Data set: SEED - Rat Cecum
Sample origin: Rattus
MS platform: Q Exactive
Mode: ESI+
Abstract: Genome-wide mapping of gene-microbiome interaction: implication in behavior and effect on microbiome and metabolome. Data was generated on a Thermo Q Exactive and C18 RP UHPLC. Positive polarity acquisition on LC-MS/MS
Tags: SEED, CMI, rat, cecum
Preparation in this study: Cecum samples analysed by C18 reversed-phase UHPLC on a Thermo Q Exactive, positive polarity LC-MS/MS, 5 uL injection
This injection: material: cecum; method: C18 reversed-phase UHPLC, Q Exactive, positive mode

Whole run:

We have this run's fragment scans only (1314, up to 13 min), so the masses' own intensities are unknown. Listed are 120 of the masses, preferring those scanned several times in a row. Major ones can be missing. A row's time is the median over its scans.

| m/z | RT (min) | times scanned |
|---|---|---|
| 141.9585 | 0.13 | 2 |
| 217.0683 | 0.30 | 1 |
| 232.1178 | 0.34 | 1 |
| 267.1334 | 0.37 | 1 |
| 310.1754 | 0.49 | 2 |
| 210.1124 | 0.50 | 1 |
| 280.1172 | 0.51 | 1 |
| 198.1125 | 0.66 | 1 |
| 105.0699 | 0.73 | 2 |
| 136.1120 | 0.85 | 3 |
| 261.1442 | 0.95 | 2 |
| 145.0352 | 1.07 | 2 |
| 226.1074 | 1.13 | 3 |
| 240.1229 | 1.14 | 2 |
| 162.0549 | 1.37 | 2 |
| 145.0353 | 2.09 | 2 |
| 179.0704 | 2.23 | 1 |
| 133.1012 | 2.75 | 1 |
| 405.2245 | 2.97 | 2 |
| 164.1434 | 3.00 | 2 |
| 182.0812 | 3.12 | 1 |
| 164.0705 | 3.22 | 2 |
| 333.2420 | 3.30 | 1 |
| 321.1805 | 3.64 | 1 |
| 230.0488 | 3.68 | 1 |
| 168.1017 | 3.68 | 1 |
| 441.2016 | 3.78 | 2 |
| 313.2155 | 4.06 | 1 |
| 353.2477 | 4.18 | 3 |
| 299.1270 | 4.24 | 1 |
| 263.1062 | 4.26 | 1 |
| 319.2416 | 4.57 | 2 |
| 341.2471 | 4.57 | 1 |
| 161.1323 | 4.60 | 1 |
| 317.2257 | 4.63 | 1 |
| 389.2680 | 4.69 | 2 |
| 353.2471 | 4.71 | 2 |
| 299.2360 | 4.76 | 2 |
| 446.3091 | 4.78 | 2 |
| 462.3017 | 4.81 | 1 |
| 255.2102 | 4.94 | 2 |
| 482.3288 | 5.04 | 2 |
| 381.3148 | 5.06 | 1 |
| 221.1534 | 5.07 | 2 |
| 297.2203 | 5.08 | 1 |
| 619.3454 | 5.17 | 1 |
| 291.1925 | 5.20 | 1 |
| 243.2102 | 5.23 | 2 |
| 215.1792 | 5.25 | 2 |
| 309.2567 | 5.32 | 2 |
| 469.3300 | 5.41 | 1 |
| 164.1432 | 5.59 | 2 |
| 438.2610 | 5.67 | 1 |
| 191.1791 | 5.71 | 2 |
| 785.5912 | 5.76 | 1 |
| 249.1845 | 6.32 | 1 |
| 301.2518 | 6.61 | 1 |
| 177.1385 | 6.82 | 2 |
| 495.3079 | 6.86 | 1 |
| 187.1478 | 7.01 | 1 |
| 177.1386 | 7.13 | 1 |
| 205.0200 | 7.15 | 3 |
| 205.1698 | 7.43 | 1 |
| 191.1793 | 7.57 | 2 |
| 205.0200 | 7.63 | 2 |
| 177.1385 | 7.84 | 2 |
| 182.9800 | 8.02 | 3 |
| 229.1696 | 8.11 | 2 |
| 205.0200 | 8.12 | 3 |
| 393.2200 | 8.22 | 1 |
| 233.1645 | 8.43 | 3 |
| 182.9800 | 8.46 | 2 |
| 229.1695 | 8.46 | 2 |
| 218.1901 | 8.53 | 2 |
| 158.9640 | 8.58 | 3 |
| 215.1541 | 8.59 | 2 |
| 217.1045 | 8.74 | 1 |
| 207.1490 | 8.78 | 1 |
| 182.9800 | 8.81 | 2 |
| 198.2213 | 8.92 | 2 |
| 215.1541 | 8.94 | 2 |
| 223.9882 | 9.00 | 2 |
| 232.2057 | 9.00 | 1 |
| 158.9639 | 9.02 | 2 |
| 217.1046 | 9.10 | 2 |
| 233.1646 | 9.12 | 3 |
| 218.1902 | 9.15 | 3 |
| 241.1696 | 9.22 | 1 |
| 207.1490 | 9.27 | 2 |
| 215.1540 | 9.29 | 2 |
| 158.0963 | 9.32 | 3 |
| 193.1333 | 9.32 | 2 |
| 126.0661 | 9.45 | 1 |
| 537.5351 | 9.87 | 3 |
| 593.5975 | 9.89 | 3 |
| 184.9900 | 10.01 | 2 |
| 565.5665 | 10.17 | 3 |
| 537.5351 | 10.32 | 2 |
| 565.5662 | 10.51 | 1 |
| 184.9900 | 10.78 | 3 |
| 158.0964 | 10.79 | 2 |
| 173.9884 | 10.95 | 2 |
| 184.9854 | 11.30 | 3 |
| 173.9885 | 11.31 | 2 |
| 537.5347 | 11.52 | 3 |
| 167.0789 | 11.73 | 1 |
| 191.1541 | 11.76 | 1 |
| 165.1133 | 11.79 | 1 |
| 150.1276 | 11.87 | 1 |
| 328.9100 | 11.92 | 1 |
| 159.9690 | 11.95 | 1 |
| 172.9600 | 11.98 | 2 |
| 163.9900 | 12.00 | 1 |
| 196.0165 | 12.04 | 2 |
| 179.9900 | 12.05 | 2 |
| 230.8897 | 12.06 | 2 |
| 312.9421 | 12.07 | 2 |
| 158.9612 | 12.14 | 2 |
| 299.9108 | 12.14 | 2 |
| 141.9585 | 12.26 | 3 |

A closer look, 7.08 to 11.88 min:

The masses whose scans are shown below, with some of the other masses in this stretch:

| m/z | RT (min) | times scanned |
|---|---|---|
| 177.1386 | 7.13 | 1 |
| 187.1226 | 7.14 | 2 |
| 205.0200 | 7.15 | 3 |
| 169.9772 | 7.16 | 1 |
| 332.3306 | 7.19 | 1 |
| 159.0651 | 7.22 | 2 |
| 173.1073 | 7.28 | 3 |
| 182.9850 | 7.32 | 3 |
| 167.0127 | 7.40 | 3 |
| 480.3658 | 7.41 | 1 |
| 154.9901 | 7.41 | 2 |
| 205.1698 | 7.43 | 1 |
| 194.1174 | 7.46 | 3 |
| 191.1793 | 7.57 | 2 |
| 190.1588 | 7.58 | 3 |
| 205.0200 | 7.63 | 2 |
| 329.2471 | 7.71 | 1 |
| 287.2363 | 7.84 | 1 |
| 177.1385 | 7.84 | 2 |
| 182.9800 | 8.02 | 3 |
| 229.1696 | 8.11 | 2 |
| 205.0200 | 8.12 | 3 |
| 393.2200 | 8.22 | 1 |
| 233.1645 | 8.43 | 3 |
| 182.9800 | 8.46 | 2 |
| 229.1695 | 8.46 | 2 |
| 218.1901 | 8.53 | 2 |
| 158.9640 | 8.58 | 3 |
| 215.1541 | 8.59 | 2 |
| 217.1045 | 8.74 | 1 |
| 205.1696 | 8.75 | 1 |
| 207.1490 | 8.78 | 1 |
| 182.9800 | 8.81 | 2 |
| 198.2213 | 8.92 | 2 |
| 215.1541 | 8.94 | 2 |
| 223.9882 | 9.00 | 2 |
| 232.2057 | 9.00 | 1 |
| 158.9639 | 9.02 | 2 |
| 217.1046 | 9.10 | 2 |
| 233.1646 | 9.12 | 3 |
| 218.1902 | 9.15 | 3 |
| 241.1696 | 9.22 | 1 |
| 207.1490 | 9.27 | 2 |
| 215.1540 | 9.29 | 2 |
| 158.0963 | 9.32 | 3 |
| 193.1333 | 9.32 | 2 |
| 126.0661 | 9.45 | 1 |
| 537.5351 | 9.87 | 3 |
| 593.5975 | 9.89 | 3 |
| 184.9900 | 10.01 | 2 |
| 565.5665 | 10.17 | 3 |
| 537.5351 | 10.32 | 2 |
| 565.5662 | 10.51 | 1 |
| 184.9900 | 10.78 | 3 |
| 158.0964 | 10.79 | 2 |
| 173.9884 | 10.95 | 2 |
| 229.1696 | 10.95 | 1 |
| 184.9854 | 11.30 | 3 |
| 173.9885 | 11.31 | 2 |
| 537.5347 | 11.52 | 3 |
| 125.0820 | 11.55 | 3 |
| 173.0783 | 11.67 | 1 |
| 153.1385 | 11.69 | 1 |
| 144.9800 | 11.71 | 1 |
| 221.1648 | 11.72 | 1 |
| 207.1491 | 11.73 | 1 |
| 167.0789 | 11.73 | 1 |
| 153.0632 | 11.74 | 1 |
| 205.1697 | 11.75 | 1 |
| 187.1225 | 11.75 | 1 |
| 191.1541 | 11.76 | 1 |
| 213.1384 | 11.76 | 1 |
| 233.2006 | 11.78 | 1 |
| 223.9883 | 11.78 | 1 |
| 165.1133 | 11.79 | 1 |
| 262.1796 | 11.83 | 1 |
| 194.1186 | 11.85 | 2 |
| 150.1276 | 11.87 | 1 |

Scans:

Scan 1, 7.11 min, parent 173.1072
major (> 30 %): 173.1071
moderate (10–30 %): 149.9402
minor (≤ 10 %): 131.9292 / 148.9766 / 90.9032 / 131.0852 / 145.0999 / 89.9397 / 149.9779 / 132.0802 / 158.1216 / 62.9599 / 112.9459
Reads as inorganic or metal-containing ion. A better scan would help confirm this. Estimated probability 0.78.

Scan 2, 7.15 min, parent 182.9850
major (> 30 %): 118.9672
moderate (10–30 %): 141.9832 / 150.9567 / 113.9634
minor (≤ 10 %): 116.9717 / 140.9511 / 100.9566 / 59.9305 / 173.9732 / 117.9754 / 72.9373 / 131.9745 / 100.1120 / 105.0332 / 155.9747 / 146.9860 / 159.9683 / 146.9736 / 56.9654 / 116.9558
Reads as inorganic or metal-containing ion. Estimated probability 0.80.

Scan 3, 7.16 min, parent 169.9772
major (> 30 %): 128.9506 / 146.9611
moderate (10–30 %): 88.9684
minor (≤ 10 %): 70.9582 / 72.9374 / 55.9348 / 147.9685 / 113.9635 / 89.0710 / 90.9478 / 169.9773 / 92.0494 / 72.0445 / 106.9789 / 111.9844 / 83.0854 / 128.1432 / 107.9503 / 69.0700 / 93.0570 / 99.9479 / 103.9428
Reads as inorganic or metal-containing ion. Estimated probability 0.80.

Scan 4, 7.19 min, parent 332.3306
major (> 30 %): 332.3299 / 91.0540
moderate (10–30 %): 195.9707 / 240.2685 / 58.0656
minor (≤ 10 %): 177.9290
[M]+ of C23H42N; a weak lead is Benzyl-dimethyl-tetradecylammonium, CCCCCCCCCCCCCC[N+](C)(C)Cc1ccccc1 or something close to it. Estimated probability 0.68. Likely class: Benzene and substituted derivatives.
Assigned peaks: 58.0656: C3H8N+; 91.0540: C7H7+; 240.2685: C16H34N+ loss of C7H8; 332.3299: C23H42N+ precursor

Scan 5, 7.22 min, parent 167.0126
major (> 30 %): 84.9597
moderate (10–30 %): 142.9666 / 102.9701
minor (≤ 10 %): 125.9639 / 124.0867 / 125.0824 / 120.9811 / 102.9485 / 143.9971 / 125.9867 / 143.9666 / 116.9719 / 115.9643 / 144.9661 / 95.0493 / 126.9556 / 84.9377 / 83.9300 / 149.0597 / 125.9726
Reads as inorganic or metal-containing ion. Estimated probability 0.80.

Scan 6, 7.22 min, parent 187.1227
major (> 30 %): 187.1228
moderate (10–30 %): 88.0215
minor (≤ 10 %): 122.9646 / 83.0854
Best ion formula, uncertain: C12H15N2+. A better scan would help confirm this.

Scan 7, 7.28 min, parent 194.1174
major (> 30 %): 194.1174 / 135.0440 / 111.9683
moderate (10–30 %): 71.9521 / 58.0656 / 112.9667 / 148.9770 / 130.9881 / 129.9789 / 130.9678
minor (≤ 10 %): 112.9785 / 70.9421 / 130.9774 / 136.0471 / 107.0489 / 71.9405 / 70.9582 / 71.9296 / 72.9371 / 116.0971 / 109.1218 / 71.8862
Ion C11H16NO2+, likely [M]+ of C11H16NO2; structure open.

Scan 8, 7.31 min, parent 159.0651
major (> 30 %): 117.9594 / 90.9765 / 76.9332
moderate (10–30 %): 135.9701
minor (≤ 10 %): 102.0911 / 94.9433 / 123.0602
Reads as inorganic or metal-containing ion. Estimated probability 0.80.

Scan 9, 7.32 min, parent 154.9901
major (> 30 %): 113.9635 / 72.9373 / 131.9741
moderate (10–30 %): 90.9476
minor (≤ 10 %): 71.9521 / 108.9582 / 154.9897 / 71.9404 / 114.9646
Reads as inorganic or metal-containing ion. Estimated probability 0.80.

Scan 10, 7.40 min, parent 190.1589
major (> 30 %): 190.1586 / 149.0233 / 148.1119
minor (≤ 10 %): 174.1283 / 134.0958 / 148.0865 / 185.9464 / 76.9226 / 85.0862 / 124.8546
Ion formula C13H20N+; adduct and structure open.

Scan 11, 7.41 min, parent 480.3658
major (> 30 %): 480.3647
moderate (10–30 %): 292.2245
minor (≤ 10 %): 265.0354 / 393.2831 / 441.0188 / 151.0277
Ion formula C26H51NNaO5+; adduct and structure open. A better scan would help confirm this.

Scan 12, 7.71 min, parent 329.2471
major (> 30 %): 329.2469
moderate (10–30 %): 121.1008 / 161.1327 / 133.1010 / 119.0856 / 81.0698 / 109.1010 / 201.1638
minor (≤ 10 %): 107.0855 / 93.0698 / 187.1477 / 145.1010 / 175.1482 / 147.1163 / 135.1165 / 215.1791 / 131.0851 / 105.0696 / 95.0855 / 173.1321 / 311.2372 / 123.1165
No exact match. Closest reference: 2-Androstenone, CC12CCC3C(CCC4CC=CCC43C)C1CCC2=O ([M+H]+ 273.2213), shifted by +56.0262 (+C3H4O). So [M+H]+ of C22H32O2. The scaffold is a hypothesis.
Assigned peaks: 81.0698: C6H9+; 93.0698: C7H9+; 95.0855: C7H11+; 105.0696: C8H9+; 107.0855: C8H11+; 109.1010: C8H13+; 119.0856: C9H11+; 121.1008: C9H13+; 123.1165: C9H15+; 131.0851: C10H11+; 133.1010: C10H13+; 135.1165: C10H15+; 145.1010: C11H13+; 147.1163: C11H15+; 161.1327: C12H17+; 173.1321: C13H17+; 175.1482: C13H19+; 187.1477: C14H19+; 201.1638: C15H21+; 215.1791: C16H23+; 311.2372: C22H31O+ loss of H2O; 329.2469: C22H33O2+ precursor

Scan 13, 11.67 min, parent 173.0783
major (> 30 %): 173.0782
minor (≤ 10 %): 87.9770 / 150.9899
Reads as inorganic or metal-containing ion. A better scan would help confirm this. Estimated probability 0.75.

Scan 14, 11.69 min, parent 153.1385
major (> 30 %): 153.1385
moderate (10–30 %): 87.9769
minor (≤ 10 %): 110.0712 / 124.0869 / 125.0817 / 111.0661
Ion formula C9H17N2+; adduct and structure open. A better scan would help confirm this.

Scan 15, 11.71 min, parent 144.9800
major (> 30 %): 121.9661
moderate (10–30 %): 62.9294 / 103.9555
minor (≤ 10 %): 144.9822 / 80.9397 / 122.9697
Reads as inorganic or metal-containing ion. A better scan would help confirm this. Estimated probability 0.78.

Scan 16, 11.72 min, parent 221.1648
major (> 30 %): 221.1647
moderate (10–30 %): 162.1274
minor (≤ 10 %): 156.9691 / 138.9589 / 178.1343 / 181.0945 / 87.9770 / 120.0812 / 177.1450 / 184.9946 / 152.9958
Ion formula C13H21N2O+; adduct and structure open. A better scan would help confirm this.

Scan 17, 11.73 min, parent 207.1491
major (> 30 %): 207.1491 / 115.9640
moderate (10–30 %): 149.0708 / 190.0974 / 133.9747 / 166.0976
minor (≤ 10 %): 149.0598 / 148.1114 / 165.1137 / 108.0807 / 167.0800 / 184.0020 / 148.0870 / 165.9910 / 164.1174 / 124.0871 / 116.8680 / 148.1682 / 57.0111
Best ion formula, uncertain: C12H19N2O+. A better scan would help confirm this.

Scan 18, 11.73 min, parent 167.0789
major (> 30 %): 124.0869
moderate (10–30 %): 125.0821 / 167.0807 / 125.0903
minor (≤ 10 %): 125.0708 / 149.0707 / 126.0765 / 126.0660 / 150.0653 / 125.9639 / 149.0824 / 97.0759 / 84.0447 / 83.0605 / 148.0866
Fragments with one fitting formula: 125.0821 C5H9N4+, 125.0708 C6H9N2O+.

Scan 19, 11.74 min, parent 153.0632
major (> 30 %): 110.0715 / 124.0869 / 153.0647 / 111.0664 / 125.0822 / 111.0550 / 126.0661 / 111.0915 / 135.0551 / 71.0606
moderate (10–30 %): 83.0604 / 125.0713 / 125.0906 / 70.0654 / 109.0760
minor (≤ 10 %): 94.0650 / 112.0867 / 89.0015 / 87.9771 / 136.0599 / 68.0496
Fragments with one fitting formula: 111.0664 C4H7N4+, 111.0550 C5H7N2O+, 83.0604 C4H7N2+, 71.0606 C3H7N2+, 70.0654 C4H8N+, 68.0496 C4H6N+.

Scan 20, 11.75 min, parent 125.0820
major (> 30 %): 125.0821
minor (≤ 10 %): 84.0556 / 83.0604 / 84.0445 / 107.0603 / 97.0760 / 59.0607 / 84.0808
Best ion formula, uncertain: C5H9N4+. Estimated probability 0.88.
Assigned peaks: 59.0607: C2H7N2+ loss of C3H2N2; 83.0604: C4H7N2+ loss of CH2N2; 84.0556: C3H6N3+ loss of C2H3N; 125.0821: C5H9N4+ precursor

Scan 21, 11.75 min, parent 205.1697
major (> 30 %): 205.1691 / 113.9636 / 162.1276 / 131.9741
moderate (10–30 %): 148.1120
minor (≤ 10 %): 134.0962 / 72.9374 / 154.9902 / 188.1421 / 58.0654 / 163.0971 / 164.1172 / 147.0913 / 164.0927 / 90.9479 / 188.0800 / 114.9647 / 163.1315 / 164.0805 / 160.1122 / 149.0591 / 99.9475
Ion C13H21N2+, likely [M+H]+ of C13H20N2; structure open.

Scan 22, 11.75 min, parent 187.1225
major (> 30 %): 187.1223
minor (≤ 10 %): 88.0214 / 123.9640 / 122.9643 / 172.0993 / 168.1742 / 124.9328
Best ion formula, uncertain: C12H15N2+. Another ion of the same compound would help confirm this.

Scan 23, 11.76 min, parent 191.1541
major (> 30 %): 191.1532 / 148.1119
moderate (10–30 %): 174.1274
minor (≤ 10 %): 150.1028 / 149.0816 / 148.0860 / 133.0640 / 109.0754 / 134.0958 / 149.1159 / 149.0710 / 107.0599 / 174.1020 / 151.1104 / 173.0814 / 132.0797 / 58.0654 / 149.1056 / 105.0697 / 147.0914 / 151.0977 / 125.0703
Ion C12H19N2+, likely [M+H]+ of C12H18N2; structure open. Estimated probability 0.88.
Assigned peaks: 148.1119: C10H14N+ loss of C2H5N; 174.1274: C12H16N+ loss of NH3; 191.1532: C12H19N2+ precursor

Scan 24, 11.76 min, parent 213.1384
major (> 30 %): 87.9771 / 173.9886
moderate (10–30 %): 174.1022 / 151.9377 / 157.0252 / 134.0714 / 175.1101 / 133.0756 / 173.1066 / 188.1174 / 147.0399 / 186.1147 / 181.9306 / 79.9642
Fragments with one fitting formula: 173.1066 C11H13N2+, 133.0756 C8H9N2+.

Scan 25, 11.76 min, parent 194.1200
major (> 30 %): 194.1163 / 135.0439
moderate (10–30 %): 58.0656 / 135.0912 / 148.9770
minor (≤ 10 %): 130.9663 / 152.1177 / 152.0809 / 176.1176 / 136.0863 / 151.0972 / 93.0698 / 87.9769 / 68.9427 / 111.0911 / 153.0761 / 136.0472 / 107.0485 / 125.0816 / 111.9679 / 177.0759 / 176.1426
Fragments with one fitting formula: 58.0656 C3H8N+.

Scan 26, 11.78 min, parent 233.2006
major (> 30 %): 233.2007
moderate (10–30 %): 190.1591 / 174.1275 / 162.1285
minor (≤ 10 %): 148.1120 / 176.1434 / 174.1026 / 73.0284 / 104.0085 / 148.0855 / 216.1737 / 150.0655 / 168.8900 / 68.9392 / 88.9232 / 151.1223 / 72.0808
Ion C15H25N2+, likely [M+H]+ of C15H24N2; structure open. A better scan would help confirm this. Estimated probability 0.82.
Assigned peaks: 72.0808: C4H10N+; 148.1120: C10H14N+ loss of C5H11N; 151.1223: C9H15N2+ loss of C6H10; 162.1285: C11H16N+ loss of C4H9N; 174.1275: C12H16N+ loss of C3H9N; 176.1434: C12H18N+ loss of C3H7N; 190.1591: C13H20N+ loss of C2H5N; 216.1737: C15H22N+ loss of NH3; 233.2007: C15H25N2+ precursor

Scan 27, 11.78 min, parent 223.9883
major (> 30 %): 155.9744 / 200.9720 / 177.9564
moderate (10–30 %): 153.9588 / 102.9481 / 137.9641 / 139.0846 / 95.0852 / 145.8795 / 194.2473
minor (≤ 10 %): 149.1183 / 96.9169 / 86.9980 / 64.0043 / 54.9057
Reads as inorganic or metal-containing ion. Estimated probability 0.80.

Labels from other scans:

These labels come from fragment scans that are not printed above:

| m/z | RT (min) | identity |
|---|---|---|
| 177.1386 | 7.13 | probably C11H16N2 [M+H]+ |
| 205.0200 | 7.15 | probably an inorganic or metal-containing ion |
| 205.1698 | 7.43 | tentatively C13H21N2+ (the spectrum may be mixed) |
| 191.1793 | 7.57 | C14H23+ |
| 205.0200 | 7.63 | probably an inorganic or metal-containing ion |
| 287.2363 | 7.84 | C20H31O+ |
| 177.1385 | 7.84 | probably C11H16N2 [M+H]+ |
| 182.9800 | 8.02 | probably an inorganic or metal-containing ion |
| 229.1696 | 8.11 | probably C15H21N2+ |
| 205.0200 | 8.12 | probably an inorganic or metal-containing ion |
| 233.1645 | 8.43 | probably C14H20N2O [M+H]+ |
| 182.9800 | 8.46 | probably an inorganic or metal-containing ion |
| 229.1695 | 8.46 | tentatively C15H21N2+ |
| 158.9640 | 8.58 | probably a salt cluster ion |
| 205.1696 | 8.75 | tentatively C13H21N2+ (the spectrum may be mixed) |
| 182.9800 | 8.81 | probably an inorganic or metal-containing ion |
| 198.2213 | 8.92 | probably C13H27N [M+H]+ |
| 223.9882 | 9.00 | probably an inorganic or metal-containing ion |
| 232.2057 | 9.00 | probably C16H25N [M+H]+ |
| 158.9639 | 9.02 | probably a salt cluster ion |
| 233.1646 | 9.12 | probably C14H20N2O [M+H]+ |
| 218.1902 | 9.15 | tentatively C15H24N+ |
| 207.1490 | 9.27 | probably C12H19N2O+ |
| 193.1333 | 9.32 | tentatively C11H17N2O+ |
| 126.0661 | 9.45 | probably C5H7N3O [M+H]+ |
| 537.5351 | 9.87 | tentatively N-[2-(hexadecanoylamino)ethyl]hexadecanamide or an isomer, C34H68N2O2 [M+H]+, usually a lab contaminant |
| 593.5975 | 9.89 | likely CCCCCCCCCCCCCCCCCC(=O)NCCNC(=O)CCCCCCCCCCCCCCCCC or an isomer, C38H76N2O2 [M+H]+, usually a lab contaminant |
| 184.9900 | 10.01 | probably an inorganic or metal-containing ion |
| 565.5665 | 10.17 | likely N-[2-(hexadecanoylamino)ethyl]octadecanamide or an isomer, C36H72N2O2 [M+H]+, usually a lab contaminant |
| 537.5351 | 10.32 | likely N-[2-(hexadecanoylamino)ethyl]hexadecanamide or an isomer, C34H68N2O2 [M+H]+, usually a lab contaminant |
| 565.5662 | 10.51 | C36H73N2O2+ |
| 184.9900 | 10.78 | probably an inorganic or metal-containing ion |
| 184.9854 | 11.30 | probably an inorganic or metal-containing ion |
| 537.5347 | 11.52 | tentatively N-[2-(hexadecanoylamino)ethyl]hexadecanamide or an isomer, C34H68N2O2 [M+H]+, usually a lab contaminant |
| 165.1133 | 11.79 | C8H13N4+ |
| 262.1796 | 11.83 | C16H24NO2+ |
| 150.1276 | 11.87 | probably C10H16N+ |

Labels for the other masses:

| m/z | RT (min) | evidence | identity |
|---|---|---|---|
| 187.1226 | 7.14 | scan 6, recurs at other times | tentatively C12H15N2+ (perhaps background, or a peak's tail) |
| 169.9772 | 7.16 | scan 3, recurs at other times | probably an inorganic or metal-containing ion (perhaps background, or a peak's tail) |
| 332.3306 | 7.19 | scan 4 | tentatively Benzyl-dimethyl-tetradecylammonium or an isomer, C23H42N [M]+, usually a lab contaminant |
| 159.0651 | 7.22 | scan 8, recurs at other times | probably an inorganic or metal-containing ion (perhaps background, or a peak's tail) |
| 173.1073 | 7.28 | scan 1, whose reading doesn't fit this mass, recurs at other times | unknown (perhaps background, or a peak's tail) |
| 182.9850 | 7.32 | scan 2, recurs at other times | probably an inorganic or metal-containing ion (perhaps background, or a peak's tail) |
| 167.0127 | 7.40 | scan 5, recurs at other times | probably an inorganic or metal-containing ion (perhaps background, or a peak's tail) |
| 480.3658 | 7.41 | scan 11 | probably C26H51NNaO5+ |
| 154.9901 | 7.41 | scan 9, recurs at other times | probably an inorganic or metal-containing ion (perhaps background, or a peak's tail) |
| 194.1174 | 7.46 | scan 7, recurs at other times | probably C11H16NO2 [M]+ (perhaps background, or a peak's tail) |
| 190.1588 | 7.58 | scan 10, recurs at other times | probably C13H20N+ (perhaps background, or a peak's tail) |
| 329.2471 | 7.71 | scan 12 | probably C22H32O2 [M+H]+ |
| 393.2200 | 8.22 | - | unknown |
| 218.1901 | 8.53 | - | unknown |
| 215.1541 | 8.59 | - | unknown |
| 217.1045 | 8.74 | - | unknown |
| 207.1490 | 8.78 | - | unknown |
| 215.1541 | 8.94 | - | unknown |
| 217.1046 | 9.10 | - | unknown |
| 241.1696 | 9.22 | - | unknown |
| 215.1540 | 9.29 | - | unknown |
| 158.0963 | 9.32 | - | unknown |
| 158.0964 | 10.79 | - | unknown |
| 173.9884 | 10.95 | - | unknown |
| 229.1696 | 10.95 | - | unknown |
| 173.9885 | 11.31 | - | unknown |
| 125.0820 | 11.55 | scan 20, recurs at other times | tentatively C5H9N4+ (perhaps background, or a peak's tail) |
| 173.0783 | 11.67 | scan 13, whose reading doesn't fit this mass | unknown |
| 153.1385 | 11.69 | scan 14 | probably C9H17N2+ |
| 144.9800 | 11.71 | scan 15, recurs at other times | probably an inorganic or metal-containing ion (perhaps background, or a peak's tail) |
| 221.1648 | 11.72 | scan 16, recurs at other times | probably C13H21N2O+ (perhaps background, or a peak's tail) |
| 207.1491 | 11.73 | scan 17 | tentatively C12H19N2O+ |
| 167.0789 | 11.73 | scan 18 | unknown |
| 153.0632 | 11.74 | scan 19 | unknown |
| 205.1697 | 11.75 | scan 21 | probably C13H20N2 [M+H]+ |
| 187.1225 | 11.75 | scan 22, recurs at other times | tentatively C12H15N2+ (perhaps background, or a peak's tail) |
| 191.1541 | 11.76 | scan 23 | probably C12H18N2 [M+H]+ |
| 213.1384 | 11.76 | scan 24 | unknown |
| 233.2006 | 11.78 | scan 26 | probably C15H24N2 [M+H]+ |
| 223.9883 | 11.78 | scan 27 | probably an inorganic or metal-containing ion |
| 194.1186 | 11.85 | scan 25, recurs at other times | unknown (perhaps background, or a peak's tail) |